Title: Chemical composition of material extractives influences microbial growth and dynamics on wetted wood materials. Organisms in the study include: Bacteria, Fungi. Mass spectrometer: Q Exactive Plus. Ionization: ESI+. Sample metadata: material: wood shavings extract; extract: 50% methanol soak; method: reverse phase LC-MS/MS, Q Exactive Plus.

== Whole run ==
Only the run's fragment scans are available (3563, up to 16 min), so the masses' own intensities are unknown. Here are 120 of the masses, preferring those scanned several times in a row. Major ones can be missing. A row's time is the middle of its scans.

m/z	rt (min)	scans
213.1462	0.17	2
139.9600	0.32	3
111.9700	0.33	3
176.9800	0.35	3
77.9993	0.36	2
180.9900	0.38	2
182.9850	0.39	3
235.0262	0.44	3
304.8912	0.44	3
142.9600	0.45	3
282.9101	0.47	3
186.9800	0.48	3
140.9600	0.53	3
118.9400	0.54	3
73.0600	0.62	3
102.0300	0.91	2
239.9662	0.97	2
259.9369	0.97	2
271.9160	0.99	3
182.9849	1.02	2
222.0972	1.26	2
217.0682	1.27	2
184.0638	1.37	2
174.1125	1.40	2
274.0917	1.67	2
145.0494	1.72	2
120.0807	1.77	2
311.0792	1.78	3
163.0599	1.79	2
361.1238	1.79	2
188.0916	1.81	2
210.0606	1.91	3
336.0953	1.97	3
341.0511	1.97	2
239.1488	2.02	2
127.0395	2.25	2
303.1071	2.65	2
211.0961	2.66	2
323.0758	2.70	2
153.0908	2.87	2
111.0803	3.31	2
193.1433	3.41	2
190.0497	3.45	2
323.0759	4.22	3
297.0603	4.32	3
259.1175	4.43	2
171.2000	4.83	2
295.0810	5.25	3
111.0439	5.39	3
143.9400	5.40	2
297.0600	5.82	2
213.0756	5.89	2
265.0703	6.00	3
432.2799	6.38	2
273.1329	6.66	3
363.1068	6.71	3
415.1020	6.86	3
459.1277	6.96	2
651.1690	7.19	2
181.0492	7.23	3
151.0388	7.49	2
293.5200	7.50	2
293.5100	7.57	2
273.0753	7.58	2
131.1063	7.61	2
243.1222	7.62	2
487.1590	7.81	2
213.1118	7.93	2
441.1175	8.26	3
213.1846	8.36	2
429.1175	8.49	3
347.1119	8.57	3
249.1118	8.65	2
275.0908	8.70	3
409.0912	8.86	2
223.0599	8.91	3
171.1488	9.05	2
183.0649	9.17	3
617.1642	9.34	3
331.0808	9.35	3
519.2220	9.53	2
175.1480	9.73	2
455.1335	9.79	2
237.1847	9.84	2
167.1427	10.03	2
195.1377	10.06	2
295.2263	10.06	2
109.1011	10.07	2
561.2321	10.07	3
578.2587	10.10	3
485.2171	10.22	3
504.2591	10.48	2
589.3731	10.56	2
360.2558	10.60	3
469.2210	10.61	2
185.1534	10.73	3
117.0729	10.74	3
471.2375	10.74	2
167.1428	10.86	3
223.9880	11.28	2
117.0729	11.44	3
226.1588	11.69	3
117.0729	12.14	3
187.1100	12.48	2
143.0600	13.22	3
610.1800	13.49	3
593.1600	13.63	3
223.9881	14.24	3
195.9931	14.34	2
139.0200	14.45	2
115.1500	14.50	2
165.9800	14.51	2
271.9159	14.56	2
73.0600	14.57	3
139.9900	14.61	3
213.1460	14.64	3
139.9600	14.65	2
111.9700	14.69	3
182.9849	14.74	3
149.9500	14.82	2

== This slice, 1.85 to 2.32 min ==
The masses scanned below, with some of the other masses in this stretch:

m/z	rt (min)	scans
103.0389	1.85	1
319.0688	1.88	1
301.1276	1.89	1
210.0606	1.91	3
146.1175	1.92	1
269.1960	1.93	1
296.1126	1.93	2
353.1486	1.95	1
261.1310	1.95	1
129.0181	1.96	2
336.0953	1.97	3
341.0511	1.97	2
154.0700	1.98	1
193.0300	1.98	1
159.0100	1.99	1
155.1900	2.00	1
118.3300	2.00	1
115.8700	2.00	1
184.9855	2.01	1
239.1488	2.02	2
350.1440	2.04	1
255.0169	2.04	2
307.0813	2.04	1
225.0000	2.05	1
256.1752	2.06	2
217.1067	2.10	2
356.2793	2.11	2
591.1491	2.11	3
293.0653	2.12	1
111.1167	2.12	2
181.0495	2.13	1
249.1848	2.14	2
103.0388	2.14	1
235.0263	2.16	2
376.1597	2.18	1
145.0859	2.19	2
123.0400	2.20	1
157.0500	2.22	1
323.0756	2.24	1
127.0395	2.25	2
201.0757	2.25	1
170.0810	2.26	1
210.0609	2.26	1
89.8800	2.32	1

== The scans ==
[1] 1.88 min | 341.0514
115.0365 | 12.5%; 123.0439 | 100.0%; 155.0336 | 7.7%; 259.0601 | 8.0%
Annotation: [M+Na]+ of C9H18O10S; a weak lead is O=S(=O)(O)CC1OC(OCC(O)CO)C(O)C(O)C1O or something close to it. Estimated probability 0.58. Likely class: Glycerolipids. Another ion of the same compound would help confirm this.
Peak formulas, by exact mass:
115.0365 = C3H8NaO3+
123.0439 = C7H7O2+
155.0336 = C7H7O4+

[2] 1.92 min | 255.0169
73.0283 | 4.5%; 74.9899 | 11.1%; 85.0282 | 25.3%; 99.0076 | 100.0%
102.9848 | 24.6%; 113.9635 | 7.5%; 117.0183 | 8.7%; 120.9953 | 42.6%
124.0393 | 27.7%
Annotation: Ranked ion formulas (unconfirmed): C7H11O8S+, score 0.12. Low-mass fragments fit 124.0393 C6H6NO2+, 99.0076 C4H3O3+, 85.0282 C4H5O2+.

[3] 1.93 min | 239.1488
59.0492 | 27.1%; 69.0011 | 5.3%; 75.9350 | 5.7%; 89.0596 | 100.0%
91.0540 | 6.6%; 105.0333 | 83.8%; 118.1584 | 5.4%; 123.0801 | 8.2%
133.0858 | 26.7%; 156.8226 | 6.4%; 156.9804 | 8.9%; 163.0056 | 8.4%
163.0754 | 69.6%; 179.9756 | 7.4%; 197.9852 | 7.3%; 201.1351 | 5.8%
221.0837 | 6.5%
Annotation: [M+H]+ of C10H22O6; best candidate, uncertain: pentaethylene glycol, OCCOCCOCCOCCOCCO. Estimated probability 0.51.
Peak formulas, by exact mass:
59.0492 = C3H7O+ (C7H16O5 lost)
89.0596 = C4H9O2+ (C6H14O4 lost)
91.0540 = C7H7+
105.0333 = C7H5O+
123.0801 = C8H11O+
133.0858 = C6H13O3+ (C4H10O3 lost)
Ranked candidates for C10H22O6 [M+H]+:
pentaethylene glycol, OCCOCCOCCOCCOCCO (0.51)
not listed (0.49)

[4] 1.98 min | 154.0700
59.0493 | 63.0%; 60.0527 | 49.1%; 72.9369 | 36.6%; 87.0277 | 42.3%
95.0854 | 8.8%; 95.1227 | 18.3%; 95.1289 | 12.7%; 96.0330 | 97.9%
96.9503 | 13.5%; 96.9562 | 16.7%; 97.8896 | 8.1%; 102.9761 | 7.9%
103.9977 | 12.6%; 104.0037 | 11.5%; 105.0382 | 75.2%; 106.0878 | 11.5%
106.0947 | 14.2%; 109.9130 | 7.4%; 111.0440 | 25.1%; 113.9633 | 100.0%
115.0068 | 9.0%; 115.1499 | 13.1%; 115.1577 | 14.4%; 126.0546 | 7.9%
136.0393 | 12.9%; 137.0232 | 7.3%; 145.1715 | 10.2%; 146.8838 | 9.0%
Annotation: Low-mass fragments fit 95.0854 C7H11+.

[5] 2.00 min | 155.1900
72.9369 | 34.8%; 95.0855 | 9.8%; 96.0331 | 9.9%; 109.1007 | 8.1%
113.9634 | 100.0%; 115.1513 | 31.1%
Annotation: No confident match or formula.

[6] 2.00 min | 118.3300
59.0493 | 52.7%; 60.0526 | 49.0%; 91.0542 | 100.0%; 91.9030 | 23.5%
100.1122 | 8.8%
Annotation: Unassigned.

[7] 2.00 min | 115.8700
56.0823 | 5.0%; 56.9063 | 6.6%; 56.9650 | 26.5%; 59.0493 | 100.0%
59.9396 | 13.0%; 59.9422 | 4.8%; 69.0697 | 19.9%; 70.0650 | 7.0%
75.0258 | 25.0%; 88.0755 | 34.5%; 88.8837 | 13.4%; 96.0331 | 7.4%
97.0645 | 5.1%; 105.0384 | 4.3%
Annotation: Unassigned.

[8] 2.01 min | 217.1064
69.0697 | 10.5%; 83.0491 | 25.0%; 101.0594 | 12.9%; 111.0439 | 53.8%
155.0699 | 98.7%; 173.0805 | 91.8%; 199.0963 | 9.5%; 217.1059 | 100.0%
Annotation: Composition C10H17O5+; not identified further. Estimated probability 0.99.
Peak formulas, by exact mass:
69.0697 = C5H9+ (C5H8O5 lost)
83.0491 = C5H7O+ (C5H10O4 lost)
101.0594 = C5H9O2+ (C5H8O3 lost)
111.0439 = C6H7O2+ (C4H10O3 lost)
155.0699 = C8H11O3+ (C2H6O2 lost)
173.0805 = C8H13O4+ (C2H4O lost)
199.0963 = C10H15O4+ (H2O lost)
217.1059 = C10H17O5+ (precursor)

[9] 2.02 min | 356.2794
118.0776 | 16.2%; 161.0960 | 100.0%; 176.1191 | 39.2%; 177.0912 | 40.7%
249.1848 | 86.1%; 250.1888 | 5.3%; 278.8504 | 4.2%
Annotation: [M+NH4]+ of C20H34O4; best candidate, uncertain: 1,4-bis(2-tert-butylperoxypropan-2-yl)benzene, CC(C)(C)OOC(C)(C)c1ccc(C(C)(C)OOC(C)(C)C)cc1. Estimated probability 0.57.
Peak formulas, by exact mass:
118.0776 = C9H10+•
161.0960 = C11H13O+
176.1191 = C12H16O+•
177.0912 = C11H13O2+
Ranked candidates for C20H34O4 [M+NH4]+:
1,4-bis(2-tert-butylperoxypropan-2-yl)benzene, CC(C)(C)OOC(C)(C)c1ccc(C(C)(C)OOC(C)(C)C)cc1 (0.57)
not listed (0.43)

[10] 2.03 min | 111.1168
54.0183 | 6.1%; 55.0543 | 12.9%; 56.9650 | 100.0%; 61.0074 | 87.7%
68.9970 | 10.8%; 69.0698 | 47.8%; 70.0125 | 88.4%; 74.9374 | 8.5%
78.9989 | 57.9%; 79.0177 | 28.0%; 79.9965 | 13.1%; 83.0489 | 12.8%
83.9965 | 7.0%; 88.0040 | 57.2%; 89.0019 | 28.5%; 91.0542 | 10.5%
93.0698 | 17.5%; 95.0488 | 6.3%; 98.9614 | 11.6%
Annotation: Composition C8H15+; not identified further. This scan alone may not settle the call. Much of the strong signal is not assigned to this ion.

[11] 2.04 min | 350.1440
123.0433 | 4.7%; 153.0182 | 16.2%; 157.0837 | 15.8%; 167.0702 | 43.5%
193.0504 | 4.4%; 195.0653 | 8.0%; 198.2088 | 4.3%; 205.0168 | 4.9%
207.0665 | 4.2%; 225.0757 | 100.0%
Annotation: Ion formula probably C14H24NO9+. Estimated probability 0.61.
Peak formulas, by exact mass:
123.0433 = C7H7O2+
153.0182 = C7H5O4+
167.0702 = C9H11O3+ (C5H13NO6 lost)
225.0757 = C11H13O5+

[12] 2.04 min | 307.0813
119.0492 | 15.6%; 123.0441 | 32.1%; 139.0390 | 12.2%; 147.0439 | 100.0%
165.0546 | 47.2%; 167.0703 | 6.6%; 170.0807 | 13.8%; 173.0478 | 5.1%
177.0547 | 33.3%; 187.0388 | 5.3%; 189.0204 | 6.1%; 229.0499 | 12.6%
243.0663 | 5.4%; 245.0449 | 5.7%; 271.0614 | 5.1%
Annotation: Ion C15H15O7+, likely [M+H]+ of C15H14O7; structure open. Estimated probability 0.72.
Peak formulas, by exact mass:
119.0492 = C8H7O+ (C7H8O6 lost)
123.0441 = C7H7O2+ (C8H8O5 lost)
139.0390 = C7H7O3+ (C8H8O4 lost)
147.0439 = C9H7O2+ (C6H8O5 lost)
165.0546 = C9H9O3+ (C6H6O4 lost)
167.0703 = C9H11O3+ (C6H4O4 lost)
177.0547 = C10H9O3+ (C5H6O4 lost)
187.0388 = C11H7O3+ (C4H8O4 lost)
229.0499 = C13H9O4+ (C2H6O3 lost)
245.0449 = C13H9O5+ (C2H6O2 lost)

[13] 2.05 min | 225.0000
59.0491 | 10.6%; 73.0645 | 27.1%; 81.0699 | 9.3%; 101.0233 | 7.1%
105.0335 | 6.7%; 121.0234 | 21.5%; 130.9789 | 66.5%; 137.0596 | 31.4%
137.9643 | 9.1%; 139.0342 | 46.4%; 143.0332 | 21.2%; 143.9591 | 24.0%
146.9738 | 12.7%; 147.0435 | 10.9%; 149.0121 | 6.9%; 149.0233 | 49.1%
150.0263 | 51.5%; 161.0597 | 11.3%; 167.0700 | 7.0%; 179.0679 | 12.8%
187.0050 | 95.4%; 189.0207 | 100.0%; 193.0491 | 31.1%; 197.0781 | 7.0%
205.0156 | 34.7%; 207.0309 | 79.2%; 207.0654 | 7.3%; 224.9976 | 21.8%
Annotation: Ion formula probably C7H6NaO7+. Another ion of the same compound would help confirm this. Much of the strong signal is not assigned to this ion.

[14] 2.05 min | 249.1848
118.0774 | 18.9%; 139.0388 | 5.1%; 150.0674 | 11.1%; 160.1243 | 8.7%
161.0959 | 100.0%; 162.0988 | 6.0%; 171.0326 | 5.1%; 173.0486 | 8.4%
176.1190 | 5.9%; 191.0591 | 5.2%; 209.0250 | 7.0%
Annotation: Composition C16H25O2+; not identified further. May be an in-source fragment. Estimated probability 0.98.
Peak formulas, by exact mass:
118.0774 = C9H10+•
150.0674 = C9H10O2+•
161.0959 = C11H13O+ (C5H12O lost)

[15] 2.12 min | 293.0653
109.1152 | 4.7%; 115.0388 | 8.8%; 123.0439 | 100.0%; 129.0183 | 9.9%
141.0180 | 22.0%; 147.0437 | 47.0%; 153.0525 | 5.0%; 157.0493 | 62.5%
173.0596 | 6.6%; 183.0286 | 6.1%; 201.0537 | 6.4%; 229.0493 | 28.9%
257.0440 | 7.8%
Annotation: Composition C14H13O7+; not identified further. Estimated probability 0.95.
Peak formulas, by exact mass:
115.0388 = C5H7O3+ (C9H6O4 lost)
123.0439 = C7H7O2+ (C7H6O5 lost)
129.0183 = C5H5O4+ (C9H8O3 lost)
141.0180 = C6H5O4+ (C8H8O3 lost)
147.0437 = C9H7O2+ (C5H6O5 lost)
157.0493 = C7H9O4+ (C7H4O3 lost)
173.0596 = C11H9O2+ (C3H4O5 lost)
183.0286 = C8H7O5+ (C6H6O2 lost)
201.0537 = C12H9O3+ (C2H4O4 lost)
229.0493 = C13H9O4+ (CH2O2 + H2O lost)
257.0440 = C14H9O5+ (2 H2O lost)

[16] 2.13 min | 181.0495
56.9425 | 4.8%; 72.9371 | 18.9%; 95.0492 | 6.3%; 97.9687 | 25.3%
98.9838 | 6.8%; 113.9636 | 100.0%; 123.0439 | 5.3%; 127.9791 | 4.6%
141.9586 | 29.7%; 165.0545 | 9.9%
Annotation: Composition C9H9O4+; not identified further. This scan alone may not settle the call. Much of the strong signal is not assigned to this ion.

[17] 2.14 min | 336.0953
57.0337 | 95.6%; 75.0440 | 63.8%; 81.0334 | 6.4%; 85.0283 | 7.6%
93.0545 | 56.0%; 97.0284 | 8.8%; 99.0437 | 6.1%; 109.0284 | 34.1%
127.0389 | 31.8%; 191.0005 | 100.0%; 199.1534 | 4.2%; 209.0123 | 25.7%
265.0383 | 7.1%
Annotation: This mass peaks at the same time as that of scan 1, and together they fit one molecule, C9H18O10S, as [M+Na]+ there and [M+NH4]+ here. [M+NH4]+ of C9H18O10S; a weak lead is O=S(=O)(O)CC1OC(OCC(O)CO)C(O)C(O)C1O or something close to it. Estimated probability 0.66. Likely class: Glycerolipids.
Peak formulas, by exact mass:
57.0337 = C3H5O+
75.0440 = C3H7O2+
81.0334 = C5H5O+
85.0283 = C4H5O2+
93.0545 = C3H9O3+
97.0284 = C5H5O2+
99.0437 = C5H7O2+
109.0284 = C6H5O2+
127.0389 = C6H7O3+
191.0005 = C6H7O5S+
209.0123 = C6H9O6S+
265.0383 = C9H13O7S+

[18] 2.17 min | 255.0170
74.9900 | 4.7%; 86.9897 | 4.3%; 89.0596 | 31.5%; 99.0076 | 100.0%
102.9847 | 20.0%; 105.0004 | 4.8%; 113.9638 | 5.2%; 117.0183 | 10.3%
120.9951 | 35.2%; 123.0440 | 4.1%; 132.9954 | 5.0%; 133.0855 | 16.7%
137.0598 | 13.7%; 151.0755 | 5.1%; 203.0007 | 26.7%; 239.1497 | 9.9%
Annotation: Ranked ion formulas (unconfirmed): C7H11O8S+, score 0.10. Low-mass fragments fit 99.0076 C4H3O3+, 89.0596 C4H9O2+.

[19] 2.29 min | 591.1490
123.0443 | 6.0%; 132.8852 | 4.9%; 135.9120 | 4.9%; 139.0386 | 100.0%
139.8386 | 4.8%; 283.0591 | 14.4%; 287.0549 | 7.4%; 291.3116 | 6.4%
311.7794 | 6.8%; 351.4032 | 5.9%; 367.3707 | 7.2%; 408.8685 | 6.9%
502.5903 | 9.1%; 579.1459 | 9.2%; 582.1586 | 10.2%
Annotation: Ion formula probably C31H27O12+. Estimated probability 0.64.
Peak formulas, by exact mass:
123.0443 = C7H7O2+
139.0386 = C7H7O3+
283.0591 = C16H11O5+
287.0549 = C15H11O6+
Ranked candidates for C31H26O12 [M+H]+:
CCOC(=O)c1cc(C2Oc3cc(O)cc(O)c3CC2O)cc2c1C(=O)C(=O)C=C2C1Oc2cc(O)cc(O)c2CC1O (0.14)
Oc1cc(O)c2c(c1)OC(c1ccc(O)c(O)c1)C(O)C2c1c(O)cc(O)c2c1OC1c3cc(O)c(O)cc3COC1C2 (0.04)
not listed (0.82)

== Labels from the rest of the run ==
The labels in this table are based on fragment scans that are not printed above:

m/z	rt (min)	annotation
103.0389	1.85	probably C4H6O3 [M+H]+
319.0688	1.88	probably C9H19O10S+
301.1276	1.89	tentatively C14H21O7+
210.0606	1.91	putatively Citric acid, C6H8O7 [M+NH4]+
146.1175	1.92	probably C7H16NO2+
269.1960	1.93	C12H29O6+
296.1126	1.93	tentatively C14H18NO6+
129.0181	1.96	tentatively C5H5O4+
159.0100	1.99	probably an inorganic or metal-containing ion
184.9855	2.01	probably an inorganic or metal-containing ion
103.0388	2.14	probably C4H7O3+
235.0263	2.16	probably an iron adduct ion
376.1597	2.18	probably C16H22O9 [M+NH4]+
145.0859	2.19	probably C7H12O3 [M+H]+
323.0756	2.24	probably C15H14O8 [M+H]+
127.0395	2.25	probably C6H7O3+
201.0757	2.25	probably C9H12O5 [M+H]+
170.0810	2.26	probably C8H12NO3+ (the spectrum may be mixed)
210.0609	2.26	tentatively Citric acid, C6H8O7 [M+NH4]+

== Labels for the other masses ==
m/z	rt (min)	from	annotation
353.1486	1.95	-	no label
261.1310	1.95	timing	probably [M+Na]+ of the molecule that gives 239.1488 (tentatively pentaethylene glycol), usually a lab contaminant
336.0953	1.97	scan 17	tentatively O=S(=O)(O)CC1OC(OCC(O)CO)C(O)C(O)C1O or an isomer, C9H18O10S [M+NH4]+
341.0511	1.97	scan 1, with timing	probably [M+Na]+ of the molecule that gives 336.0953 (tentatively O=S(=O)(O)CC1OC(OCC(O)CO)C(O)C(O)C1O or an isomer)
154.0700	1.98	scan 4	no label
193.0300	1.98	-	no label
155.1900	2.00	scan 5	no label
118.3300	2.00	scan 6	no label
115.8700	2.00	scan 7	no label
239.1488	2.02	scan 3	tentatively pentaethylene glycol, C10H22O6 [M+H]+, usually a lab contaminant
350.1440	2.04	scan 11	tentatively C14H24NO9+
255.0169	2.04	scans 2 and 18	no label
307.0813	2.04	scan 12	probably C15H14O7 [M+H]+
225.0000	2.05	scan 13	tentatively C7H6NaO7+ (the spectrum may be mixed)
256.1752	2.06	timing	probably [M+NH4]+ of the molecule that gives 239.1488 (tentatively pentaethylene glycol), usually a lab contaminant
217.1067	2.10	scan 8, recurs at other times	C10H17O5+ (perhaps background, or a peak's tail)
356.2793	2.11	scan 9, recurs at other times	tentatively 1,4-bis(2-tert-butylperoxypropan-2-yl)benzene, C20H34O4 [M+NH4]+, usually a lab contaminant (perhaps background, or a peak's tail)
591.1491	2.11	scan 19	tentatively C31H27O12+
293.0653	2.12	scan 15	C14H13O7+
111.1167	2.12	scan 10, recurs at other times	probably C8H15+ (the spectrum may be mixed) (perhaps background, or a peak's tail)
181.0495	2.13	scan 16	probably C9H9O4+ (the spectrum may be mixed)
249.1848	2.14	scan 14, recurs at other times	C16H25O2+ (perhaps background, or a peak's tail)
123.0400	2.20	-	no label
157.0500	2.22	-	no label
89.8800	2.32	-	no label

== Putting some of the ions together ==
- At 1.97 min, 2 masses probably come from one molecule, tentatively O=S(=O)(O)CC1OC(OCC(O)CO)C(O)C(O)C1O or an isomer (C9H18O10S): 336.0953 [M+NH4]+ and 341.0511 [M+Na]+.
- At 2.02 min, 3 masses probably come from one molecule, tentatively pentaethylene glycol (C10H22O6), usually a lab contaminant: 239.1488 [M+H]+, 261.1310 [M+Na]+ and 256.1752 [M+NH4]+.